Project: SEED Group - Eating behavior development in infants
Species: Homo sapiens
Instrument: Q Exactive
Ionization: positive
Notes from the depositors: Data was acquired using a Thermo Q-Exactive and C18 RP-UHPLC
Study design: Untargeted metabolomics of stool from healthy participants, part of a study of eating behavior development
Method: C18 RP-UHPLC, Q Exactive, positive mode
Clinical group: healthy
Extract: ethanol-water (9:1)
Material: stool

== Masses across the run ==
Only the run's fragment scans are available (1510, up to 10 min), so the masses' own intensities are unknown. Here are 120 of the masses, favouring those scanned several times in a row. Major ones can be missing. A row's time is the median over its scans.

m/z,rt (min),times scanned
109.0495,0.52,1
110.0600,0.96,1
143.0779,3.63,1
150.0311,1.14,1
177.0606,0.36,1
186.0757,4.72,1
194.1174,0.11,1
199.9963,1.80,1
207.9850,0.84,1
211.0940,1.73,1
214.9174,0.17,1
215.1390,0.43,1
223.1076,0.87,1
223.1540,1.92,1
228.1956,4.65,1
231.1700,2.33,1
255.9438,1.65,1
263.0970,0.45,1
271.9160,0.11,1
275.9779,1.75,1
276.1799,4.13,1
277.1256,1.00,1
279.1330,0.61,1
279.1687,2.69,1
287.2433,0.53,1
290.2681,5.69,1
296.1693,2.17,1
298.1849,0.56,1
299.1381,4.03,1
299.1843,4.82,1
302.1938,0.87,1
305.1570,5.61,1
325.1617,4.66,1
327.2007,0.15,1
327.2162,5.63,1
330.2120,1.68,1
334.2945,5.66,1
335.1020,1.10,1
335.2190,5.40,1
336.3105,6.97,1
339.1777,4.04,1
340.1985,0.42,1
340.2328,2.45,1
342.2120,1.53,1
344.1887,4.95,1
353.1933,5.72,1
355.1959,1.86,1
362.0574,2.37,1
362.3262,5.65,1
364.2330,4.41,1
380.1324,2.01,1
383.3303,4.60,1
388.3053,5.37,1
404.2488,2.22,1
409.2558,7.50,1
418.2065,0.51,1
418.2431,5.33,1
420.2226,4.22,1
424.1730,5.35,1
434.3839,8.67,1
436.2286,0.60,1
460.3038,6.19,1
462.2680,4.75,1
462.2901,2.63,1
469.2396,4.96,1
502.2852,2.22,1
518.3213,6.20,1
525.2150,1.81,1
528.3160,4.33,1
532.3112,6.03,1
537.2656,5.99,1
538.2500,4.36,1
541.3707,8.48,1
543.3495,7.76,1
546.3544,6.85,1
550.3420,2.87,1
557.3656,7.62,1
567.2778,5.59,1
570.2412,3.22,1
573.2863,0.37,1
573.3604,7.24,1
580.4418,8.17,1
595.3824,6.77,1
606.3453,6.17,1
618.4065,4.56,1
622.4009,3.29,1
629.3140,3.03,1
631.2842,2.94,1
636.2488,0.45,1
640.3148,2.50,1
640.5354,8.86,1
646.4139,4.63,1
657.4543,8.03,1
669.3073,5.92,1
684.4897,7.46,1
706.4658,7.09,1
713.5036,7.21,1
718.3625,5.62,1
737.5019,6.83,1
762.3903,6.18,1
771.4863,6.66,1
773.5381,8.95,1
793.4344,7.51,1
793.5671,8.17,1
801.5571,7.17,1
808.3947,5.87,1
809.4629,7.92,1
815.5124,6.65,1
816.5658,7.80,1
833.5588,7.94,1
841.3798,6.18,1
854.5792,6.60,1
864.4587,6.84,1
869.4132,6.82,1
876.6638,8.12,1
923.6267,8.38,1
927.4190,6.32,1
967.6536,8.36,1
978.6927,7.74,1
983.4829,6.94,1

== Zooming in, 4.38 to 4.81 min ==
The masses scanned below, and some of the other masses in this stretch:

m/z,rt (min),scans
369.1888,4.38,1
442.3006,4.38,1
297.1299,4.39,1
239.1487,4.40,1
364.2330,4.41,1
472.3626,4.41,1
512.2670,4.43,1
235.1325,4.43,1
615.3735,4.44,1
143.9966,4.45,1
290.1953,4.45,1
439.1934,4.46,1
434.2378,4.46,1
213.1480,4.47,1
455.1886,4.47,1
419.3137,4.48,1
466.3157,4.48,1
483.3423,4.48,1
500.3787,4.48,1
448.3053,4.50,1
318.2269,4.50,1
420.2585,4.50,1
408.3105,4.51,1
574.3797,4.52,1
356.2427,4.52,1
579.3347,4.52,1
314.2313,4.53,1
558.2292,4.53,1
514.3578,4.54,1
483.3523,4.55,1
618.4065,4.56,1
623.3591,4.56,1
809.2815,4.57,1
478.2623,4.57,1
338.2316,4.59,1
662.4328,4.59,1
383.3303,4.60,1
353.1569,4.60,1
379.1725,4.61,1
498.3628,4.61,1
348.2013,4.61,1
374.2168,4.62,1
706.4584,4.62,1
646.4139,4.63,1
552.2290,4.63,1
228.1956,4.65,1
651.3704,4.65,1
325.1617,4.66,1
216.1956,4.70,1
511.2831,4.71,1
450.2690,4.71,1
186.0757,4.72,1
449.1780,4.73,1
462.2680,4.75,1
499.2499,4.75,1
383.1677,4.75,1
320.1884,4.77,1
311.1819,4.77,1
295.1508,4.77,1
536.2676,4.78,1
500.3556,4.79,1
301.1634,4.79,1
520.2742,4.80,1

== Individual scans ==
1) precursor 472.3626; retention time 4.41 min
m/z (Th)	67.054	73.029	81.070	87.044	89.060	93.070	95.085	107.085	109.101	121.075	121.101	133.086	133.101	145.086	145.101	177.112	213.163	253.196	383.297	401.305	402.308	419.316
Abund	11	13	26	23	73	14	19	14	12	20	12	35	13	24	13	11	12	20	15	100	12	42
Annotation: [M+NH4]+ of C26H46O6; a weak lead is 27-Norcholestanehexol, CC(CCC(O)C(O)CO)C1CCC2C3C(O)CC4CC(O)CCC4(C)C3CC(O)C12C or something close to it.
Peaks:
- m/z 67.054 C5H7+
- m/z 73.029 C3H5O2+
- m/z 81.070 C6H9+
- m/z 87.044 C4H7O2+
- m/z 93.070 C7H9+
- m/z 95.085 C7H11+
- m/z 107.085 C8H11+
- m/z 109.101 C8H13+
- m/z 121.101 C9H13+
- m/z 145.086 C7H13O3+
- m/z 145.101 C11H13+
- m/z 213.163 C16H21+
- m/z 253.196 C19H25+
- m/z 401.305 C26H41O3+
- m/z 419.316 C26H43O4+ (2 H2O + NH3 lost)
Chance of each structure for C26H46O6 [M+NH4]+:
- 27-Norcholestanehexol, CC(CCC(O)C(O)CO)C1CCC2C3C(O)CC4CC(O)CCC4(C)C3CC(O)C12C 0.44
- not listed 0.56

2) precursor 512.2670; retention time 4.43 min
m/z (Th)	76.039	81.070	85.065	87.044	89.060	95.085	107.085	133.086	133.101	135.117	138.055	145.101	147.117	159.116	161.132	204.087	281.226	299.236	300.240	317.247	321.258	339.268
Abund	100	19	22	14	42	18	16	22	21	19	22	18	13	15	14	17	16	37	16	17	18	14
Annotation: Ion formula probably C26H42NO7S+. A better scan would help confirm this.
Peaks:
- m/z 76.039 C2H6NO2+
- m/z 81.070 C6H9+
- m/z 85.065 C5H9O+
- m/z 87.044 C4H7O2+
- m/z 95.085 C7H11+
- m/z 107.085 C8H11+
- m/z 135.117 C10H15+
- m/z 138.055 C7H8NO2+
- m/z 145.101 C11H13+
- m/z 147.117 C11H15+
- m/z 159.116 C12H15+
- m/z 161.132 C12H17+
- m/z 204.087 C8H14NO5+
- m/z 281.226 C21H29+
- m/z 299.236 C21H31O+
- m/z 317.247 C21H33O2+
- m/z 321.258 C24H33+
- m/z 339.268 C24H35O+
Chance of each structure:
- CC(CCC(=O)NCC(=O)O)C1CCC2C3CC=C4CC(OS(=O)(=O)O)CCC4(C)C3CCC12C as [M+H]+ 0.17
- CC(CCC(=O)NCC(=O)O)C1CCC2C3C(O)CC4CC(OS(=O)(=O)O)CCC4(C)C3CCC12C as [M+H-H2O]+ 0.03
- not listed 0.80

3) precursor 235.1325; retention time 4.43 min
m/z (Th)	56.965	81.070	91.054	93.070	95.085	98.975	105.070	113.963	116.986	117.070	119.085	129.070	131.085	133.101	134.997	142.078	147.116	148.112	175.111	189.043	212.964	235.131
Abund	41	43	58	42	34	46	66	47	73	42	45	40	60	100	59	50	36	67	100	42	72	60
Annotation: Neutral losses: C2H4O2 to 175.111. By mass alone: 147.116 C11H15+, 131.085 C10H11+, 129.070 C10H9+, 119.085 C9H11+, 117.070 C9H9+, 105.070 C8H9+, 95.085 C7H11+, 93.070 C7H9+, 91.054 C7H7+, 81.070 C6H9+. Often a marker: 91.054 (benzyl or tropylium); isomers are possible. Formula: undetermined. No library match.

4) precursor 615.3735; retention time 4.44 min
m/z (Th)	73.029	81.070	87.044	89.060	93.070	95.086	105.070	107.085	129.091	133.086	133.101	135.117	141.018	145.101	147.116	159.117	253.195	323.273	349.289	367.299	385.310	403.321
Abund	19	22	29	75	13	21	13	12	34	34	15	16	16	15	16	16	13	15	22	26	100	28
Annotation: Likely formula C32H54O11 ([M+H]+, ion C32H55O11+).
Peaks:
- m/z 73.029 C3H5O2+
- m/z 81.070 C6H9+
- m/z 87.044 C4H7O2+
- m/z 89.060 C4H9O2+
- m/z 93.070 C7H9+
- m/z 95.086 C7H11+
- m/z 105.070 C8H9+
- m/z 107.085 C8H11+
- m/z 129.091 C7H13O2+
- m/z 135.117 C10H15+
- m/z 141.018 C6H5O4+
- m/z 145.101 C11H13+
- m/z 147.116 C11H15+
- m/z 159.117 C12H15+
- m/z 253.195 C19H25+
- m/z 323.273 C24H35+
- m/z 385.310 C26H41O2+
- m/z 403.321 C26H43O3+

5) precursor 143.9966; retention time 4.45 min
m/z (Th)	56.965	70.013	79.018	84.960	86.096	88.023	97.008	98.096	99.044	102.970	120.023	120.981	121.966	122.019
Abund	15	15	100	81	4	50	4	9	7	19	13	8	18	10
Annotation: Likely inorganic or metal-containing ion. A better scan would help confirm this.

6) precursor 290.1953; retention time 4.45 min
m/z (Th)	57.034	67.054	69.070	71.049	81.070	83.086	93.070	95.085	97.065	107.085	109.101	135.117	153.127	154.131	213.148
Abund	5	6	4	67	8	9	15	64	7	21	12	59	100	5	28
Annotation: Likely formula C14H24O5 ([M+NH4]+, ion C14H28NO5+).
Peaks:
- m/z 57.034 C3H5O+
- m/z 67.054 C5H7+
- m/z 69.070 C5H9+
- m/z 71.049 C4H7O+
- m/z 81.070 C6H9+
- m/z 83.086 C6H11+
- m/z 93.070 C7H9+
- m/z 95.085 C7H11+
- m/z 97.065 C6H9O+
- m/z 107.085 C8H11+
- m/z 109.101 C8H13+
- m/z 135.117 C10H15+
- m/z 153.127 C10H17O+
- m/z 213.148 C12H21O3+ (C2H7NO2 lost)

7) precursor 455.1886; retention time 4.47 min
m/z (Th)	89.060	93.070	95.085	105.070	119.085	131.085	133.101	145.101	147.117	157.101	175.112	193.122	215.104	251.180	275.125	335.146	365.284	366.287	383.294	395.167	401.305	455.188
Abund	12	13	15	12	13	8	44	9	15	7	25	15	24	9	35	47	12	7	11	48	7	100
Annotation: Likely formula C20H32O10 ([M+Na]+, ion C20H32NaO10+).
Peaks:
- m/z 89.060 C4H9O2+
- m/z 93.070 C7H9+
- m/z 95.085 C7H11+
- m/z 105.070 C8H9+
- m/z 119.085 C9H11+
- m/z 131.085 C10H11+
- m/z 145.101 C11H13+
- m/z 147.117 C11H15+
- m/z 157.101 C12H13+
- m/z 175.112 C12H15O+
- m/z 193.122 C12H17O2+
- m/z 215.104 C12H16NaO2+
- m/z 251.180 C19H23+
- m/z 275.125 C14H20NaO4+
- m/z 335.146 C16H24NaO6+
- m/z 395.167 C18H28NaO8+ (C2H4O2 lost)
- m/z 455.188 C20H32NaO10+ (precursor)
Chance of each structure for C20H32O10 [M+Na]+:
- 5,6,7,8-tetraacetyloxydodecanoic acid, CCCCC(OC(C)=O)C(OC(C)=O)C(OC(C)=O)C(CCCC(=O)O)OC(C)=O 0.20
- not listed 0.80

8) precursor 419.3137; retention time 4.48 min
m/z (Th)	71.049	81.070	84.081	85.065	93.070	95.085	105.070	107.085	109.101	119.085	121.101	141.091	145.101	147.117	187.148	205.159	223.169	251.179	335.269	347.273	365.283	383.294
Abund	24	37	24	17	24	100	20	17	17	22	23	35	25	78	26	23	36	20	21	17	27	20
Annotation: Comes out with scan 1, and the two masses fit one molecule, C26H46O6, as [M+NH4]+ there and [M+H-2H2O]+ here. Going by this scan only: Neutral losses: 2 H2O to 383.294, 3 H2O to 365.283. By mass alone: 147.117 C11H15+, 145.101 C11H13+, 141.091 C8H13O2+, 121.101 C9H13+, 119.085 C9H11+, 109.101 C8H13+, 107.085 C8H11+, 105.070 C8H9+, 95.085 C7H11+, 93.070 C7H9+, 85.065 C5H9O+, 84.081 C5H10N+, 81.070 C6H9+, 71.049 C4H7O+. Often a marker: 84.081 (lysine or pipecolate immonium); isomers are possible. Formula: undetermined. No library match.

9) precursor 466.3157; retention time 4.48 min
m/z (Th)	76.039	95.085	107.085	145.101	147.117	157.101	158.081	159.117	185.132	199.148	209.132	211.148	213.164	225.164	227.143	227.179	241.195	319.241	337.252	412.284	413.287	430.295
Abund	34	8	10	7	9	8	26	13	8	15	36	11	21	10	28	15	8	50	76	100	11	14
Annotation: Neutral formula C26H43NO6 ([M+H]+); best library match glycocholic acid, SMILES CC(CCC(=O)NCC(=O)O)C1CCC2C3C(O)CC4CC(O)CCC4(C)C3CC(O)C12C.
Peaks:
- m/z 76.039 C2H6NO2+
- m/z 95.085 C7H11+
- m/z 107.085 C8H11+
- m/z 145.101 C11H13+
- m/z 147.117 C11H15+
- m/z 157.101 C12H13+
- m/z 158.081 C7H12NO3+ (piece *C(C)CCC(=O)NCC(=O)O)
- m/z 159.117 C12H15+
- m/z 185.132 C14H17+
- m/z 199.148 C15H19+
- m/z 209.132 C16H17+
- m/z 211.148 C16H19+
- m/z 213.164 C16H21+
- m/z 225.164 C17H21+
- m/z 227.143 C16H19O+
- m/z 227.179 C17H23+
- m/z 241.195 C18H25+
- m/z 319.241 C24H31+
- m/z 337.252 C24H33O+
- m/z 412.284 C26H38NO3+ (3 H2O lost)
- m/z 430.295 C26H40NO4+ (2 H2O lost)

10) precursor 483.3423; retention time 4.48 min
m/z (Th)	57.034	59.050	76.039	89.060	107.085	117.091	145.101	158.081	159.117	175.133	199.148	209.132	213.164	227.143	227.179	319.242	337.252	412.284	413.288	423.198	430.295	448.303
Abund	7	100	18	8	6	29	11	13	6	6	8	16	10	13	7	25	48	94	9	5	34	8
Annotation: Elutes with scan 9, and together they fit one molecule, C26H43NO6, as [M+H]+ there and [M+NH4]+ here. [M+NH4]+ of C26H43NO6; probably glycocholic acid, CC(CCC(=O)NCC(=O)O)C1CCC2C3C(O)CC4CC(O)CCC4(C)C3CC(O)C12C or a near isomer.
Peaks:
- m/z 57.034 C3H5O+
- m/z 59.050 C3H7O+
- m/z 76.039 C2H6NO2+
- m/z 107.085 C8H11+
- m/z 117.091 C6H13O2+
- m/z 145.101 C11H13+
- m/z 158.081 C7H12NO3+
- m/z 159.117 C12H15+
- m/z 175.133 C9H19O3+
- m/z 199.148 C15H19+
- m/z 209.132 C16H17+
- m/z 213.164 C16H21+
- m/z 227.143 C16H19O+
- m/z 227.179 C17H23+
- m/z 319.242 C24H31+
- m/z 337.252 C24H33O+
- m/z 412.284 C26H38NO3+
- m/z 430.295 C26H40NO4+ (2 H2O + NH3 lost)
Chance of each structure for C26H43NO6 [M+NH4]+:
- glycocholic acid, CC(CCC(=O)NCC(=O)O)C1CCC2C3C(O)CC4CC(O)CCC4(C)C3CC(O)C12C 0.08
- CC(CCC(=O)NCC(=O)O)C1CCC2C3(O)CCC4CC(O)CCC4(C)C3CC(O)C12C 0.05
- not listed 0.87

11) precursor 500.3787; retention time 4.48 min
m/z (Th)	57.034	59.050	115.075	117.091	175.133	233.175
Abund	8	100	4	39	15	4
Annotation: Likely PPG (8), CC(O)COC(C)COC(C)COC(C)COC(C)COC(C)COC(C)COC(C)CO (C24H50O9, [M+NH4]+).
Peaks:
- m/z 57.034 C3H5O+
- m/z 59.050 C3H7O+
- m/z 117.091 C6H13O2+
- m/z 175.133 C9H19O3+
- m/z 233.175 C12H25O4+
Chance of each structure for C24H50O9 [M+NH4]+:
- PPG (8), CC(O)COC(C)COC(C)COC(C)COC(C)COC(C)COC(C)COC(C)CO 0.72
- CC(O)COC(C)COC(C)COC(C)COCC(C)OCC(C)OCC(C)OCC(C)O 0.06
- not listed 0.22

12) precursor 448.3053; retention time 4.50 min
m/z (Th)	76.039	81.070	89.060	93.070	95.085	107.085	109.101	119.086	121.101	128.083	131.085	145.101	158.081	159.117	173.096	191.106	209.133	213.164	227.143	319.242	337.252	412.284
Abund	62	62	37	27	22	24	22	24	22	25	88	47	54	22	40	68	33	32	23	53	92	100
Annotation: [M+H-H2O]+ of C26H43NO6; a weak lead is glycocholic acid, CC(CCC(=O)NCC(=O)O)C1CCC2C3C(O)CC4CC(O)CCC4(C)C3CC(O)C12C or something close to it.
Peaks:
- m/z 76.039 C2H6NO2+
- m/z 81.070 C6H9+
- m/z 93.070 C7H9+
- m/z 95.085 C7H11+
- m/z 107.085 C8H11+
- m/z 109.101 C8H13+
- m/z 119.086 C9H11+
- m/z 121.101 C9H13+
- m/z 131.085 C10H11+
- m/z 145.101 C11H13+
- m/z 158.081 C7H12NO3+
- m/z 159.117 C12H15+
- m/z 173.096 C12H13O+
- m/z 191.106 C12H15O2+
- m/z 209.133 C16H17+
- m/z 213.164 C16H21+
- m/z 227.143 C16H19O+
- m/z 319.242 C24H31+
- m/z 337.252 C24H33O+
- m/z 412.284 C26H38NO3+ (2 H2O lost)

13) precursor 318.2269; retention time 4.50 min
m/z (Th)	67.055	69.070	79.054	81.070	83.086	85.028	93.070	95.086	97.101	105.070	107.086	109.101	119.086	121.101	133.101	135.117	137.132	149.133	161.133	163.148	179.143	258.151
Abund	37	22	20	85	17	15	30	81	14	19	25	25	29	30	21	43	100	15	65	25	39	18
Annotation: Likely formula C16H28O5 ([M+NH4]+, ion C16H32NO5+). A better scan would help confirm this.
Peaks:
- m/z 67.055 C5H7+
- m/z 69.070 C5H9+
- m/z 79.054 C6H7+
- m/z 81.070 C6H9+
- m/z 83.086 C6H11+
- m/z 85.028 C4H5O2+
- m/z 93.070 C7H9+
- m/z 95.086 C7H11+
- m/z 97.101 C7H13+
- m/z 105.070 C8H9+
- m/z 107.086 C8H11+
- m/z 109.101 C8H13+
- m/z 119.086 C9H11+
- m/z 121.101 C9H13+
- m/z 135.117 C10H15+
- m/z 137.132 C10H17+
- m/z 149.133 C11H17+
- m/z 161.133 C12H17+
- m/z 163.148 C12H19+

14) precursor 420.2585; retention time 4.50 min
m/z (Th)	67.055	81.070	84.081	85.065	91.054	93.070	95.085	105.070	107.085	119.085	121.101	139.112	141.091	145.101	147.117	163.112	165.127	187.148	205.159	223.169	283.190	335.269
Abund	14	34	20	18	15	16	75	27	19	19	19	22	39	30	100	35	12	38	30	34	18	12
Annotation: Likely formula C20H34O8 ([M+NH4]+, ion C20H38NO8+). Likely class: Carboxylic acids and derivatives.
Peaks:
- m/z 67.055 C5H7+
- m/z 81.070 C6H9+
- m/z 85.065 C5H9O+
- m/z 91.054 C7H7+
- m/z 93.070 C7H9+
- m/z 95.085 C7H11+
- m/z 105.070 C8H9+
- m/z 107.085 C8H11+
- m/z 119.085 C9H11+
- m/z 121.101 C9H13+
- m/z 139.112 C9H15O+
- m/z 141.091 C8H13O2+
- m/z 145.101 C11H13+
- m/z 147.117 C11H15+
- m/z 163.112 C11H15O+
- m/z 165.127 C11H17O+
- m/z 187.148 C14H19+
- m/z 205.159 C14H21O+
- m/z 223.169 C14H23O2+
- m/z 283.190 C16H27O4+

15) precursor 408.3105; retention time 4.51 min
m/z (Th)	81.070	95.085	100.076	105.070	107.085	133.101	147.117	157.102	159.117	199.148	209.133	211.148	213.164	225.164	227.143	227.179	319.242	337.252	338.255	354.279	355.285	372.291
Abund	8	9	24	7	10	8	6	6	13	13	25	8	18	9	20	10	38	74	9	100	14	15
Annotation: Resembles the [M+H]+ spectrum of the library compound (CC(CCC(=O)OCCN)C1CCC2C3C(O)CC4CC(O)CCC4(C)C3CC(O)C12C, m/z 452.3370); the precursor differs by -C2H4O. Formula C24H41NO4, [M+H]+. Treat the relationship as a lead only.
Peaks:
- m/z 95.085 C7H11+
- m/z 100.076 C5H10NO+
- m/z 105.070 C8H9+
- m/z 107.085 C8H11+
- m/z 147.117 C11H15+
- m/z 157.102 C12H13+
- m/z 159.117 C12H15+
- m/z 199.148 C15H19+
- m/z 209.133 C16H17+
- m/z 211.148 C16H19+
- m/z 213.164 C16H21+
- m/z 319.242 C24H31+
- m/z 337.252 C24H33O+
- m/z 354.279 C24H36NO+ (3 H2O lost)
- m/z 372.291 C24H38NO2+ (2 H2O lost)

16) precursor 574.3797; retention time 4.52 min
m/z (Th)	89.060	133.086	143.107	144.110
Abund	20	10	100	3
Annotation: Likely CCCCCC(=O)OCCOCCOCCOCCOCCOCCOCCOCCOCCOCCO (C26H52O12, [M+NH4]+).
Peaks:
- m/z 89.060 C4H9O2+ (piece *CCOCCO)
- m/z 143.107 C8H15O2+ (piece *CCOC(=O)CCCCC)
Chance of each structure for C26H52O12 [M+NH4]+:
- CCCCCC(=O)OCCOCCOCCOCCOCCOCCOCCOCCOCCOCCO 0.73
- not listed 0.27

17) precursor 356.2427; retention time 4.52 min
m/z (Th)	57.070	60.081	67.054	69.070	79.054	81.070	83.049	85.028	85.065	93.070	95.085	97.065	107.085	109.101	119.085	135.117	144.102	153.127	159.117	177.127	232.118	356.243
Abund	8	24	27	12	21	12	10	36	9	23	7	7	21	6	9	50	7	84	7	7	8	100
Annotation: CAR 12:2;O, C19H33NO5, [M+H]+; acylcarnitine by its class-specific fragments.
Peaks:
- m/z 57.070 C4H9+
- m/z 60.081 C3H10N+
- m/z 67.054 C5H7+
- m/z 69.070 C5H9+
- m/z 79.054 C6H7+
- m/z 81.070 C6H9+
- m/z 83.049 C5H7O+
- m/z 85.028 C4H5O2+
- m/z 85.065 C5H9O+
- m/z 93.070 C7H9+
- m/z 95.085 C7H11+
- m/z 97.065 C6H9O+
- m/z 107.085 C8H11+
- m/z 109.101 C8H13+
- m/z 119.085 C9H11+
- m/z 135.117 C10H15+
- m/z 144.102 C7H14NO2+
- m/z 153.127 C10H17O+
- m/z 159.117 C12H15+
- m/z 177.127 C12H17O+
- m/z 232.118 C10H18NO5+
- m/z 356.243 C19H34NO5+ (precursor)

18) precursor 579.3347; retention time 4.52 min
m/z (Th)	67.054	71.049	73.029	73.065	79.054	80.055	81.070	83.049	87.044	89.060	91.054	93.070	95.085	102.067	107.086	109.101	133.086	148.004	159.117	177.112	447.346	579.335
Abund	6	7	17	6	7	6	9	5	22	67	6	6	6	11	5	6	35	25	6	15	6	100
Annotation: Appears at about the same time as scan 16, and the two masses fit one molecule, C26H52O12, as [M+NH4]+ there and [M+Na]+ here. [M+Na]+ of C26H52O12; best candidate, uncertain: CCCCCC(=O)OCCOCCOCCOCCOCCOCCOCCOCCOCCOCCO. Another ion of the same compound would help confirm this.
Peaks:
- m/z 67.054 C5H7+
- m/z 71.049 C4H7O+
- m/z 73.029 C3H5O2+
- m/z 73.065 C4H9O+
- m/z 79.054 C6H7+
- m/z 81.070 C6H9+
- m/z 83.049 C5H7O+
- m/z 87.044 C4H7O2+
- m/z 89.060 C4H9O2+
- m/z 91.054 C7H7+
- m/z 93.070 C7H9+
- m/z 95.085 C7H11+
- m/z 107.086 C8H11+
- m/z 109.101 C8H13+
- m/z 159.117 C12H15+
- m/z 177.112 C8H17O4+
- m/z 579.335 C26H52NaO12+ (precursor)

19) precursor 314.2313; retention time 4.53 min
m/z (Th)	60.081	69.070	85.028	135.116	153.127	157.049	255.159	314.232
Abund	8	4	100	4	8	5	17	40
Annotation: Fragments are those of a acylcarnitine. Mass fits CAR 10:1, C17H31NO4, as [M+H]+. The chain is known only by its carbons and double bonds.
Peaks:
- m/z 60.081 C3H10N+
- m/z 69.070 C5H9+
- m/z 85.028 C4H5O2+
- m/z 135.116 C10H15+
- m/z 153.127 C10H17O+
- m/z 157.049 C7H9O4+
- m/z 255.159 C14H23O4+ (C3H9N lost)
- m/z 314.232 C17H32NO4+ (precursor)

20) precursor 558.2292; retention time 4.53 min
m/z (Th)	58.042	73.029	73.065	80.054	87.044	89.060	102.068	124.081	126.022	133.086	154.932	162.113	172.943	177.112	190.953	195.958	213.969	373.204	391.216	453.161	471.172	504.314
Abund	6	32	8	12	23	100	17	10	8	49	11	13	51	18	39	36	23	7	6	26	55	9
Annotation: By mass alone: 162.113 C7H16NO3+, 89.060 C4H9O2+, 87.044 C4H7O2+, 73.065 C4H9O+, 73.029 C3H5O2+. Often a marker: 89.060 (polyethylene glycol unit); isomers are possible. Formula: undetermined. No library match.

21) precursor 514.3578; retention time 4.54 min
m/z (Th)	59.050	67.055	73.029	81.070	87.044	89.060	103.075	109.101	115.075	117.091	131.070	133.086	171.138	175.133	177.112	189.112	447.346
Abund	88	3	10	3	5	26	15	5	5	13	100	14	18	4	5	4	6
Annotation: Likely formula C24H48O10 ([M+NH4]+, ion C24H52NO10+).
Peaks:
- m/z 59.050 C3H7O+
- m/z 73.029 C3H5O2+
- m/z 87.044 C4H7O2+
- m/z 89.060 C4H9O2+
- m/z 103.075 C5H11O2+
- m/z 109.101 C8H13+
- m/z 115.075 C6H11O2+
- m/z 117.091 C6H13O2+
- m/z 131.070 C6H11O3+
- m/z 171.138 C10H19O2+
- m/z 175.133 C9H19O3+
- m/z 177.112 C8H17O4+
Chance of each structure for C24H48O10 [M+NH4]+:
- CC(O)COC(C)COC(C)COC(C)C(=O)OC(C)COC(C)COC(C)COC(C)CO 0.06
- CC(O)COC(C)COC(C)COC(C)COC(C)COC(C)COC(C)COC(C)C(=O)O (in silico) 0.05
- CC(O)COC(C)COC(C)COC(C)COC(C)COC(C)COC(C)COCCC(=O)O 0.04
- not listed 0.85

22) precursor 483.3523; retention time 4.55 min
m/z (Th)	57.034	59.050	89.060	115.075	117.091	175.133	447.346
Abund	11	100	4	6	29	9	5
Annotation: Comes out with scan 11, and the two masses fit one molecule, C24H50O9, as [M+NH4]+ there and [M+H]+ here. [M+H]+, C24H50O9, O(CC(C)OCC(C)OCC(C)OCC(C)OCC(C)OCC(C)O)C(C)COC(C)CO, PPG (8) [level 2].
Peaks:
- m/z 57.034 C3H5O+
- m/z 59.050 C3H7O+
- m/z 115.075 C6H11O2+
- m/z 117.091 C6H13O2+
- m/z 175.133 C9H19O3+

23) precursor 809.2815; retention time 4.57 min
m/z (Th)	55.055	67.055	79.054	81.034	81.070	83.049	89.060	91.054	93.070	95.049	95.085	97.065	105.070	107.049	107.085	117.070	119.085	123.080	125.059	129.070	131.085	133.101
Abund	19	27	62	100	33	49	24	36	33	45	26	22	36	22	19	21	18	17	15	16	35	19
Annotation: By mass alone: 131.085 C10H11+, 129.070 C10H9+, 125.059 C7H9O2+, 123.080 C8H11O+, 119.085 C9H11+, 117.070 C9H9+, 107.085 C8H11+, 107.049 C7H7O+, 105.070 C8H9+, 97.065 C6H9O+, 95.085 C7H11+, 95.049 C6H7O+, 93.070 C7H9+, 91.054 C7H7+, 89.060 C4H9O2+, 83.049 C5H7O+, 81.070 C6H9+, 81.034 C5H5O+, 79.054 C6H7+, 67.055 C5H7+, 55.055 C4H7+. Often a marker: 91.054 (benzyl or tropylium), 89.060 (polyethylene glycol unit); isomers are possible. Formula: undetermined. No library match.

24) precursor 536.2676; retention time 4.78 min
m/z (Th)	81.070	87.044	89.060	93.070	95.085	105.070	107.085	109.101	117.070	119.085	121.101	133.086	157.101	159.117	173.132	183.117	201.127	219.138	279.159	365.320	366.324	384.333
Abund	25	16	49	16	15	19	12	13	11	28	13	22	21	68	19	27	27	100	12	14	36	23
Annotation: Likely formula C24H38O12 ([M+NH4]+, ion C24H42NO12+).
Peaks:
- m/z 81.070 C6H9+
- m/z 87.044 C4H7O2+
- m/z 89.060 C4H9O2+
- m/z 93.070 C7H9+
- m/z 95.085 C7H11+
- m/z 105.070 C8H9+
- m/z 107.085 C8H11+
- m/z 109.101 C8H13+
- m/z 117.070 C9H9+
- m/z 119.085 C9H11+
- m/z 121.101 C9H13+
- m/z 157.101 C12H13+
- m/z 159.117 C12H15+
- m/z 173.132 C13H17+
- m/z 183.117 C14H15+
- m/z 201.127 C14H17O+
- m/z 219.138 C14H19O2+
- m/z 279.159 C16H23O4+

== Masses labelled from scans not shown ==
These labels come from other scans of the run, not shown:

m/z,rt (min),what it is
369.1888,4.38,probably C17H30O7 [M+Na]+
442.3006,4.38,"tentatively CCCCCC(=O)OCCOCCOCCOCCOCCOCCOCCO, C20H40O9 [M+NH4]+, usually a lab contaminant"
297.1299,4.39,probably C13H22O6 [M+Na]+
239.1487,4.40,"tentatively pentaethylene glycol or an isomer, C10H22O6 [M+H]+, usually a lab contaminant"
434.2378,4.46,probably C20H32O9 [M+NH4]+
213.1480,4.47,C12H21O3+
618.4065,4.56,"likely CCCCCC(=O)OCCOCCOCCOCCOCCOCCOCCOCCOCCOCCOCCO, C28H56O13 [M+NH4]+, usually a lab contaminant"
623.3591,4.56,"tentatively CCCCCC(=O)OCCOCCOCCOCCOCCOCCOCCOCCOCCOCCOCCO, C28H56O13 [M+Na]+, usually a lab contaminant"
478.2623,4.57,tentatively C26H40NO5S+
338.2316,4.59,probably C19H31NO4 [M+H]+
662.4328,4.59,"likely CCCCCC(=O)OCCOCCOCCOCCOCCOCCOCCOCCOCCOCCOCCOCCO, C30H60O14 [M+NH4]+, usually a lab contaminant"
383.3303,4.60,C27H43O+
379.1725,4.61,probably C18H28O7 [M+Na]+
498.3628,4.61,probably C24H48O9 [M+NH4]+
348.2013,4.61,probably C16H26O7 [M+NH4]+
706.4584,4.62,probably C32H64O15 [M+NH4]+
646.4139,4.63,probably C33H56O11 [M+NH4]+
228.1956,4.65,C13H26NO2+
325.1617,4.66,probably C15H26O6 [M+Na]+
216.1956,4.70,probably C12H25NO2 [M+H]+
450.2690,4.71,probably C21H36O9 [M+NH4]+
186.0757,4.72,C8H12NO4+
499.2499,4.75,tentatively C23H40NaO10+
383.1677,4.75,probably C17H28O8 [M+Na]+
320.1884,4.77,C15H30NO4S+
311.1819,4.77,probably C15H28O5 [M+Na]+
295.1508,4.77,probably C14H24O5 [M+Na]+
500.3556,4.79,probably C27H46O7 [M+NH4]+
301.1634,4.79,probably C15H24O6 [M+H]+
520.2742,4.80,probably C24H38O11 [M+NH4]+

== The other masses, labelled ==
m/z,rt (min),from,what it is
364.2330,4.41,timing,probably [M+NH4]+ of the molecule that gives 369.1888 (C17H30O7)
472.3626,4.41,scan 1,"tentatively 27-Norcholestanehexol or an isomer, C26H46O6 [M+NH4]+"
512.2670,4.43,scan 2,tentatively C26H42NO7S+
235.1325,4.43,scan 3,no label
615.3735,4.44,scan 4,probably C32H54O11 [M+H]+
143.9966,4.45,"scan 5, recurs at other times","probably an inorganic or metal-containing ion (perhaps background, or a peak's tail)"
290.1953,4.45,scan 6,probably C14H24O5 [M+NH4]+
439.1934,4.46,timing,probably [M+Na]+ of the molecule that gives 434.2378 (C20H32O9)
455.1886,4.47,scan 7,probably C20H32O10 [M+Na]+
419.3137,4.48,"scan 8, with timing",probably [M+H-2H2O]+ of the molecule that gives 472.3626 (tentatively 27-Norcholestanehexol or an isomer)
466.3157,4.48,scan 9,"putatively glycocholic acid, C26H43NO6 [M+H]+"
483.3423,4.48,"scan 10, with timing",probably [M+NH4]+ of the molecule that gives 466.3157 (putatively glycocholic acid)
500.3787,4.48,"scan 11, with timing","probably [M+NH4]+ of the molecule that gives 483.3523 (putatively PPG (8)), usually a lab contaminant"
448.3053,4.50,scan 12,"tentatively glycocholic acid or an isomer, C26H43NO6 [M+H-H2O]+"
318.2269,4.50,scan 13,probably C16H28O5 [M+NH4]+
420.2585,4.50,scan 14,probably C20H34O8 [M+NH4]+
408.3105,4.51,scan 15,probably C24H41NO4 [M+H]+
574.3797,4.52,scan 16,"likely CCCCCC(=O)OCCOCCOCCOCCOCCOCCOCCOCCOCCOCCO, C26H52O12 [M+NH4]+, usually a lab contaminant"
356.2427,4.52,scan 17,"CAR 12:2;O, C19H33NO5 [M+H]+"
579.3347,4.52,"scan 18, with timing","probably [M+Na]+ of the molecule that gives 574.3797 (likely CCCCCC(=O)OCCOCCOCCOCCOCCOCCOCCOCCOCCOCCO), usually a lab contaminant"
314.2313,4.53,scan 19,"CAR 10:1, C17H31NO4 [M+H]+"
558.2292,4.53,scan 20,no label
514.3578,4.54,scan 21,probably C24H48O10 [M+NH4]+
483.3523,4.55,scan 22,"putatively PPG (8), C24H50O9 [M+H]+, usually a lab contaminant"
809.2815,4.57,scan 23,no label
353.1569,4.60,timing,probably [M+Na]+ of the molecule that gives 348.2013 (C16H26O7)
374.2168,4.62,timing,probably [M+NH4]+ of the molecule that gives 379.1725 (C18H28O7)
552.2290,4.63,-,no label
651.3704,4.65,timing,probably [M+Na]+ of the molecule that gives 646.4139 (C33H56O11)
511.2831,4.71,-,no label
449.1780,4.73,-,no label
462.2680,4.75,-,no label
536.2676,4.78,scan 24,probably C24H38O12 [M+NH4]+

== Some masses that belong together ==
- At 4.38 min, 2 masses probably come from one molecule, C17H30O7: 369.1888 [M+Na]+ and 364.2330 [M+NH4]+.
- At 4.41 min, 2 masses probably come from one molecule, tentatively 27-Norcholestanehexol or an isomer (C26H46O6): 472.3626 [M+NH4]+ and 419.3137 [M+H-2H2O]+.
- At 4.46 min, 2 masses probably come from one molecule, C20H32O9: 434.2378 [M+NH4]+ and 439.1934 [M+Na]+.
- At 4.48 min, 2 masses probably come from one molecule, putatively glycocholic acid (C26H43NO6): 466.3157 [M+H]+ and 483.3423 [M+NH4]+.
- At 4.52 min, 2 masses probably come from one molecule, likely CCCCCC(=O)OCCOCCOCCOCCOCCOCCOCCOCCOCCOCCO (C26H52O12), usually a lab contaminant: 574.3797 [M+NH4]+ and 579.3347 [M+Na]+.
- At 4.55 min, 2 masses probably come from one molecule, putatively PPG (8) (C24H50O9), usually a lab contaminant: 483.3523 [M+H]+ and 500.3787 [M+NH4]+.
- At 4.61 min, 2 masses probably come from one molecule, C18H28O7: 379.1725 [M+Na]+ and 374.2168 [M+NH4]+.
- At 4.61 min, 2 masses probably come from one molecule, C16H26O7: 348.2013 [M+NH4]+ and 353.1569 [M+Na]+.
- At 4.63 min, 2 masses probably come from one molecule, C33H56O11: 646.4139 [M+NH4]+ and 651.3704 [M+Na]+.